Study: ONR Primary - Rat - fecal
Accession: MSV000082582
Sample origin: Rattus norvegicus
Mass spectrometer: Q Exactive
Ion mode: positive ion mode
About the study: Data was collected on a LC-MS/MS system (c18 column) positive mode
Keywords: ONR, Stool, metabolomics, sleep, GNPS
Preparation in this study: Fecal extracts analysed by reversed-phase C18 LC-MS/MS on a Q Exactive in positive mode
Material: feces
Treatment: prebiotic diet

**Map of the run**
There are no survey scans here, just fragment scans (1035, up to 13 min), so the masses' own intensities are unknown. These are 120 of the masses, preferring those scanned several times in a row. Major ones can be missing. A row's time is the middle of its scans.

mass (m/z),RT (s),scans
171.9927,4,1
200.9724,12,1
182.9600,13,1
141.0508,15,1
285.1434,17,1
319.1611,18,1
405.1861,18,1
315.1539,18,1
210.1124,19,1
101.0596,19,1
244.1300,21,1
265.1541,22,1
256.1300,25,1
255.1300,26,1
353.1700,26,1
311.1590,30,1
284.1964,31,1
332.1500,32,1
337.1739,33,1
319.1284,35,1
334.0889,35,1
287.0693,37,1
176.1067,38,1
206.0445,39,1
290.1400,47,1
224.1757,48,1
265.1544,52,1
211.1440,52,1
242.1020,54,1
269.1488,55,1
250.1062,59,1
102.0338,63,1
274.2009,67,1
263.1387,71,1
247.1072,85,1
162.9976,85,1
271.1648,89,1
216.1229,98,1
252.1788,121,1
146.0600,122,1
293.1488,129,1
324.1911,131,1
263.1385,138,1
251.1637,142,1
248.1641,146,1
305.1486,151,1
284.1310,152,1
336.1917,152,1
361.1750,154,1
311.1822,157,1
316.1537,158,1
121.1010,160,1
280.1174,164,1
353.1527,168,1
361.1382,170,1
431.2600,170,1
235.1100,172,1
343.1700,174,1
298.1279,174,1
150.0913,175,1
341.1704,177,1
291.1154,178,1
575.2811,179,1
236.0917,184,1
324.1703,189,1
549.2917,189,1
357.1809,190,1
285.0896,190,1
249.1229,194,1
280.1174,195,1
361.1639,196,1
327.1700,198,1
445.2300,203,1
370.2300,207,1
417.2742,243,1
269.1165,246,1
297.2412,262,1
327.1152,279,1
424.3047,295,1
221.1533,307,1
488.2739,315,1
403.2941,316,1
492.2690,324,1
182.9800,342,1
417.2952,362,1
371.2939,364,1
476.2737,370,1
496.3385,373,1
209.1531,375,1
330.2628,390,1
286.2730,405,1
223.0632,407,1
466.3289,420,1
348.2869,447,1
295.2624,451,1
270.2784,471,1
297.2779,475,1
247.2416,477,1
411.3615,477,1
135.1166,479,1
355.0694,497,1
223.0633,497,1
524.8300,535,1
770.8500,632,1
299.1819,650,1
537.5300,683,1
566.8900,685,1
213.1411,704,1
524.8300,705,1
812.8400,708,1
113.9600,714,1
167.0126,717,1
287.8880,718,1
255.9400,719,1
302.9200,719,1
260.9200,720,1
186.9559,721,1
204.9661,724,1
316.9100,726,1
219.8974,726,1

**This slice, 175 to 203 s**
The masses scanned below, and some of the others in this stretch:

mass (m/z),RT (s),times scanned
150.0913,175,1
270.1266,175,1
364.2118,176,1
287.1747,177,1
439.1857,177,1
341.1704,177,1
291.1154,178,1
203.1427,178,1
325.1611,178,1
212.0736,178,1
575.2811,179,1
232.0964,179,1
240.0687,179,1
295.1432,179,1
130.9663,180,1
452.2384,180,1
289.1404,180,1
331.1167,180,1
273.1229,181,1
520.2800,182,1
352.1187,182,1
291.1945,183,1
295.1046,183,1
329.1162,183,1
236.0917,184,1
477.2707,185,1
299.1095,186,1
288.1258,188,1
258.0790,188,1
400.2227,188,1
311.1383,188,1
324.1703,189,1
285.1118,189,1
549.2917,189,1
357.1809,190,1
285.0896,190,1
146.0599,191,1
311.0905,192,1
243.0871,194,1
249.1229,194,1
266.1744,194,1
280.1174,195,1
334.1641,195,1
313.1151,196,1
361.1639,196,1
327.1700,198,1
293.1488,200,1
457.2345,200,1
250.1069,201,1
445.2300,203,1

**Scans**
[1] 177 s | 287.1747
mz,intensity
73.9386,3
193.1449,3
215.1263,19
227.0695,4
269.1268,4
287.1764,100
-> Best ion formula, uncertain: C17H23N2O2+. A better scan would help confirm this.

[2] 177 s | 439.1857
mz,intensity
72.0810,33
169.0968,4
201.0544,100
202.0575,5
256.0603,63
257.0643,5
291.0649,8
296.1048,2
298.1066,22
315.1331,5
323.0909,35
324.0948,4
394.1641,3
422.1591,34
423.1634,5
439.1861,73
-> Best ion formula, uncertain: C24H27N2O6+.

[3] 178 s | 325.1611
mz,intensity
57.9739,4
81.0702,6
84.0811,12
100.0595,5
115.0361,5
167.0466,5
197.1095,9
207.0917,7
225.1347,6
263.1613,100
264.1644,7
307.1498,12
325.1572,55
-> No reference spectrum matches. Formula: undetermined. Small ions: 84.0811 C5H10N+, 81.0702 C6H9+.

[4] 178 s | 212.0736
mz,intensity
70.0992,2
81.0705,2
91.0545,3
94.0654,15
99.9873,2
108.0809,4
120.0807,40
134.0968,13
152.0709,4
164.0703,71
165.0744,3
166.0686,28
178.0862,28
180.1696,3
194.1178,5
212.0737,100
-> Best ion formula, uncertain: C10H14NO2S+.

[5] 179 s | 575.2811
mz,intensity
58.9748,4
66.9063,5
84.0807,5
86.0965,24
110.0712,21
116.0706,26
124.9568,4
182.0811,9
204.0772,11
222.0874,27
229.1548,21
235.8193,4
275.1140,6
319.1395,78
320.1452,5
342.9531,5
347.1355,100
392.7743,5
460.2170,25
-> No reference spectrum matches. Formula: undetermined. Small ions: 116.0706 C5H10NO2+, 110.0712 C5H8N3+, 86.0965 C5H12N+, 84.0807 C5H10N+.

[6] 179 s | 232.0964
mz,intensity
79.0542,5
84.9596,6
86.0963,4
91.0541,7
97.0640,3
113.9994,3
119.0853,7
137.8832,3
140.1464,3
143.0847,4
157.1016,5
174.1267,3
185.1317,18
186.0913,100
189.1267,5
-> Best ion formula, uncertain: C13H14NO3+.

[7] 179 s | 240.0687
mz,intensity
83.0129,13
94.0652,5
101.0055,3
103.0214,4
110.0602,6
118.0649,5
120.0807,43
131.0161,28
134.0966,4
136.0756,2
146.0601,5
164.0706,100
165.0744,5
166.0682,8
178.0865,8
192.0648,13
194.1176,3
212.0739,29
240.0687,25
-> Best ion formula, uncertain: C11H14NO3S+.
Chance of each structure for C11H13NO3S [M+H]+:
CSCCC1C(=O)OCc2ccc(C=O)n21 10%
other 90%

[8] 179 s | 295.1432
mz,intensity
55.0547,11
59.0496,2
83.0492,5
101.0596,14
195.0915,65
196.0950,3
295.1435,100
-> Tentatively 5-(2-phenylbenzimidazol-1-yl)pentanoic acid, O=C(O)CCCCn1c(-c2ccccc2)nc2ccccc21 (C18H18N2O2, [M+H]+).
Chance of each structure for C18H18N2O2 [M+H]+:
5-(2-phenylbenzimidazol-1-yl)pentanoic acid, O=C(O)CCCCn1c(-c2ccccc2)nc2ccccc21 62%
5-(acridin-9-ylamino)pentanoic acid, O=C(O)CCCCNc1c2ccccc2nc2ccccc12 3%
other 35%

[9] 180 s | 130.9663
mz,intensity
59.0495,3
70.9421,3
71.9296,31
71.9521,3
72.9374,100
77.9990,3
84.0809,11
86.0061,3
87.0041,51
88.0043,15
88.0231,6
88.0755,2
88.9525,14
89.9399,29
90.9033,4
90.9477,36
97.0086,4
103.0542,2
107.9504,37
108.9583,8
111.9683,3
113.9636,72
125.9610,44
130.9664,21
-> Reads as inorganic or metal-containing ion.

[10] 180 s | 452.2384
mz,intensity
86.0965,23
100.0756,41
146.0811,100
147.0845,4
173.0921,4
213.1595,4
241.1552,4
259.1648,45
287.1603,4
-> Likely formula C22H33N3O7 ([M+H]+, ion C22H34N3O7+).

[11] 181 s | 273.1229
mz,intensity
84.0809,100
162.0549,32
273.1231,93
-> Best ion formula, uncertain: C15H17N2O3+.

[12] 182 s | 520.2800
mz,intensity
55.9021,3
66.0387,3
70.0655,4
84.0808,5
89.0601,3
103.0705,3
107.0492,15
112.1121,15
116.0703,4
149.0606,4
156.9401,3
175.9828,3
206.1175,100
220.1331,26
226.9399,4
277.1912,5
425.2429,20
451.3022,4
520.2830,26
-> Likely formula C22H41N5O7S ([M+H]+, ion C22H42N5O7S+). A better scan would help confirm this.

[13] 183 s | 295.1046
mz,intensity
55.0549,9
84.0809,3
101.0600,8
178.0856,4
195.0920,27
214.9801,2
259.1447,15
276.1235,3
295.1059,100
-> The ion is C15H16N2NaO3+. Another ion of the same compound would help confirm this.

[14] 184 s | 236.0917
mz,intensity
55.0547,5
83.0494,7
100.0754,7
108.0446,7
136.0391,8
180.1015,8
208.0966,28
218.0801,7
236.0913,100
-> The ion is C12H14NO4+.
Chance of each structure for C12H13NO4 [M+H]+:
5-(cyclobutanecarbonylamino)-2-hydroxybenzoic acid, O=C(O)c1cc(NC(=O)C2CCC2)ccc1O 14%
2-hydroxy-5-(3-methylbut-2-enoylamino)benzoic acid, CC(C)=CC(=O)Nc1ccc(O)c(C(=O)O)c1 6%
2-hydroxy-5-(pent-4-enoylamino)benzoic acid, C=CCCC(=O)Nc1ccc(O)c(C(=O)O)c1 4%
3-oxo-2-propan-2-yl-4H-1,4-benzoxazine-6-carboxylic acid, CC(C)C1Oc2ccc(C(=O)O)cc2NC1=O 4%
other 72%

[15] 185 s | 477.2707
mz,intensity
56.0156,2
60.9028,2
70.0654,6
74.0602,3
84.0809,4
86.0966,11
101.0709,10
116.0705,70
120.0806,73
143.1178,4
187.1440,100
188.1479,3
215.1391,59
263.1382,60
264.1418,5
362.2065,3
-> Likely formula C24H36N4O6 ([M+H]+, ion C24H37N4O6+).
Chance of each structure for C24H36N4O6 [M+H]+:
CCC(C)C(NC(=O)C(N)C(C)O)C(=O)NC(Cc1ccccc1)C(=O)N1CCCC1C(=O)O (in silico) 13%
CC(C)CC(NC(=O)C(N)C(C)O)C(=O)NC(Cc1ccccc1)C(=O)N1CCCC1C(=O)O (in silico) 8%
other 79%

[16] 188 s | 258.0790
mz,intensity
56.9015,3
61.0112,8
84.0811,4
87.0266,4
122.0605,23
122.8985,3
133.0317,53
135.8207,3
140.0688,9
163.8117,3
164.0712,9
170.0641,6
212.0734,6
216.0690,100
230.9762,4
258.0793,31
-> Ion C11H16NO4S+; neutral C11H15NO4S, RDBE 5; structure open.

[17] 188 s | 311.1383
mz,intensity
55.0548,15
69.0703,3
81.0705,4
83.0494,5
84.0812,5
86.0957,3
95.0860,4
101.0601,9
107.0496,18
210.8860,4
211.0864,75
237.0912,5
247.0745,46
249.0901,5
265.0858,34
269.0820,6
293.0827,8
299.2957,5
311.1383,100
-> Formula C18H18N2O3 ([M+H]+), rings plus double bonds: 11. No structure assigned.

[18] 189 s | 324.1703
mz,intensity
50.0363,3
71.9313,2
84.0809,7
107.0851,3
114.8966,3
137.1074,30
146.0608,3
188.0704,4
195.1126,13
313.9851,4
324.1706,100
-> The ion is C19H22N3O2+.

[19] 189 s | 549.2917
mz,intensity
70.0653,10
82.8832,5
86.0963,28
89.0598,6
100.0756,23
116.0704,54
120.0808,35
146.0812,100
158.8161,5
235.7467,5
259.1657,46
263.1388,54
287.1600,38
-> The ion is C27H41N4O8+. Likely class: Carboxylic acids and derivatives.

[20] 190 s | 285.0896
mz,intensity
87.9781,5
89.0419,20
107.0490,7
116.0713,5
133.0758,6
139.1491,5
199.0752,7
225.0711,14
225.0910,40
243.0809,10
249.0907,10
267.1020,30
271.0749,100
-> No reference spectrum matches. Formula candidates: C20H13O2+ 0.43; C12H17N2O4S+ 0.35. Small ions: 133.0758 C8H9N2+, 116.0713 C5H10NO2+.

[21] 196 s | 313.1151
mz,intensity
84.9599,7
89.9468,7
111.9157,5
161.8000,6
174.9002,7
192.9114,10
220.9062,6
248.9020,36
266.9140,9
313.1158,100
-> The ion is C15H18N2NaO4+. Another ion of the same compound would help confirm this.

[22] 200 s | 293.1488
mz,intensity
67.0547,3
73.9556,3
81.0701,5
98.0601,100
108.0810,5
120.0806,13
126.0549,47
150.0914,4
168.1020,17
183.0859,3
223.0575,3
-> Likely formula C15H20N2O4 ([M+H]+, ion C15H21N2O4+).

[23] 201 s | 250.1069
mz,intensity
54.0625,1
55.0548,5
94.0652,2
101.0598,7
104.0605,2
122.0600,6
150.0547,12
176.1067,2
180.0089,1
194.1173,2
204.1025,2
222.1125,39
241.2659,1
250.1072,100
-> The ion is C13H16NO4+.

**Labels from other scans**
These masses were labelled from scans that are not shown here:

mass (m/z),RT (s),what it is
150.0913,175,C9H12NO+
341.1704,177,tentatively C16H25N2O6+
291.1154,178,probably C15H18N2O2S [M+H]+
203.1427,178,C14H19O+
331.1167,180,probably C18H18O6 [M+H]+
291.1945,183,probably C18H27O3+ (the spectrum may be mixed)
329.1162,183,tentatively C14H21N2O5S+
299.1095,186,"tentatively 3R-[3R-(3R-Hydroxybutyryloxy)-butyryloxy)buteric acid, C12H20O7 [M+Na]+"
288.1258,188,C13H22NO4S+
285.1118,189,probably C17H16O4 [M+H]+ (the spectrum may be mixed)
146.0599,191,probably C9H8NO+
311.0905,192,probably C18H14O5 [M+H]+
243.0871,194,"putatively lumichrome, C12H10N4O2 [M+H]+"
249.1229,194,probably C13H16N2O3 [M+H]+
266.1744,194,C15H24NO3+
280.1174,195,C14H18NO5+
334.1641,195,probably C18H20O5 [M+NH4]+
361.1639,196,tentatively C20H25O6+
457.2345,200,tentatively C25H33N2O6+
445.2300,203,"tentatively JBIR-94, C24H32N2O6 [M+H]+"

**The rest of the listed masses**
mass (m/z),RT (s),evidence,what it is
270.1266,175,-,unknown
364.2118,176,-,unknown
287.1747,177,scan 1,tentatively C17H23N2O2+
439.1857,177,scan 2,tentatively C24H27N2O6+
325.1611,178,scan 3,unknown
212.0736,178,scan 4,tentatively C10H14NO2S+
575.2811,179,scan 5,unknown
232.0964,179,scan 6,tentatively C13H14NO3+
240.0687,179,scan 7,tentatively C11H14NO3S+
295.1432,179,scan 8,"tentatively 5-(2-phenylbenzimidazol-1-yl)pentanoic acid, C18H18N2O2 [M+H]+"
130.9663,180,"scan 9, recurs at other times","probably an inorganic or metal-containing ion (perhaps background, or a peak's tail)"
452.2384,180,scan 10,probably C22H33N3O7 [M+H]+
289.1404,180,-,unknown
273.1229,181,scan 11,tentatively C15H17N2O3+
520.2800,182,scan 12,probably C22H41N5O7S [M+H]+
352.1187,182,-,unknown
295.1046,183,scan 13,probably C15H16N2NaO3+
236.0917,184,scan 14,C12H14NO4+
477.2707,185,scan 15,probably C24H36N4O6 [M+H]+
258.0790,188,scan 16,C11H16NO4S+
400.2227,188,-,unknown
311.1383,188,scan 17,probably C18H18N2O3 [M+H]+
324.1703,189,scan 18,C19H22N3O2+
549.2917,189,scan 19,C27H41N4O8+
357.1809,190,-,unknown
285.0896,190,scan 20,unknown
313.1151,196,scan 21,probably C15H18N2NaO4+
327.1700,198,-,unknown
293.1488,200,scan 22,probably C15H20N2O4 [M+H]+
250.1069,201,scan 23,C13H16NO4+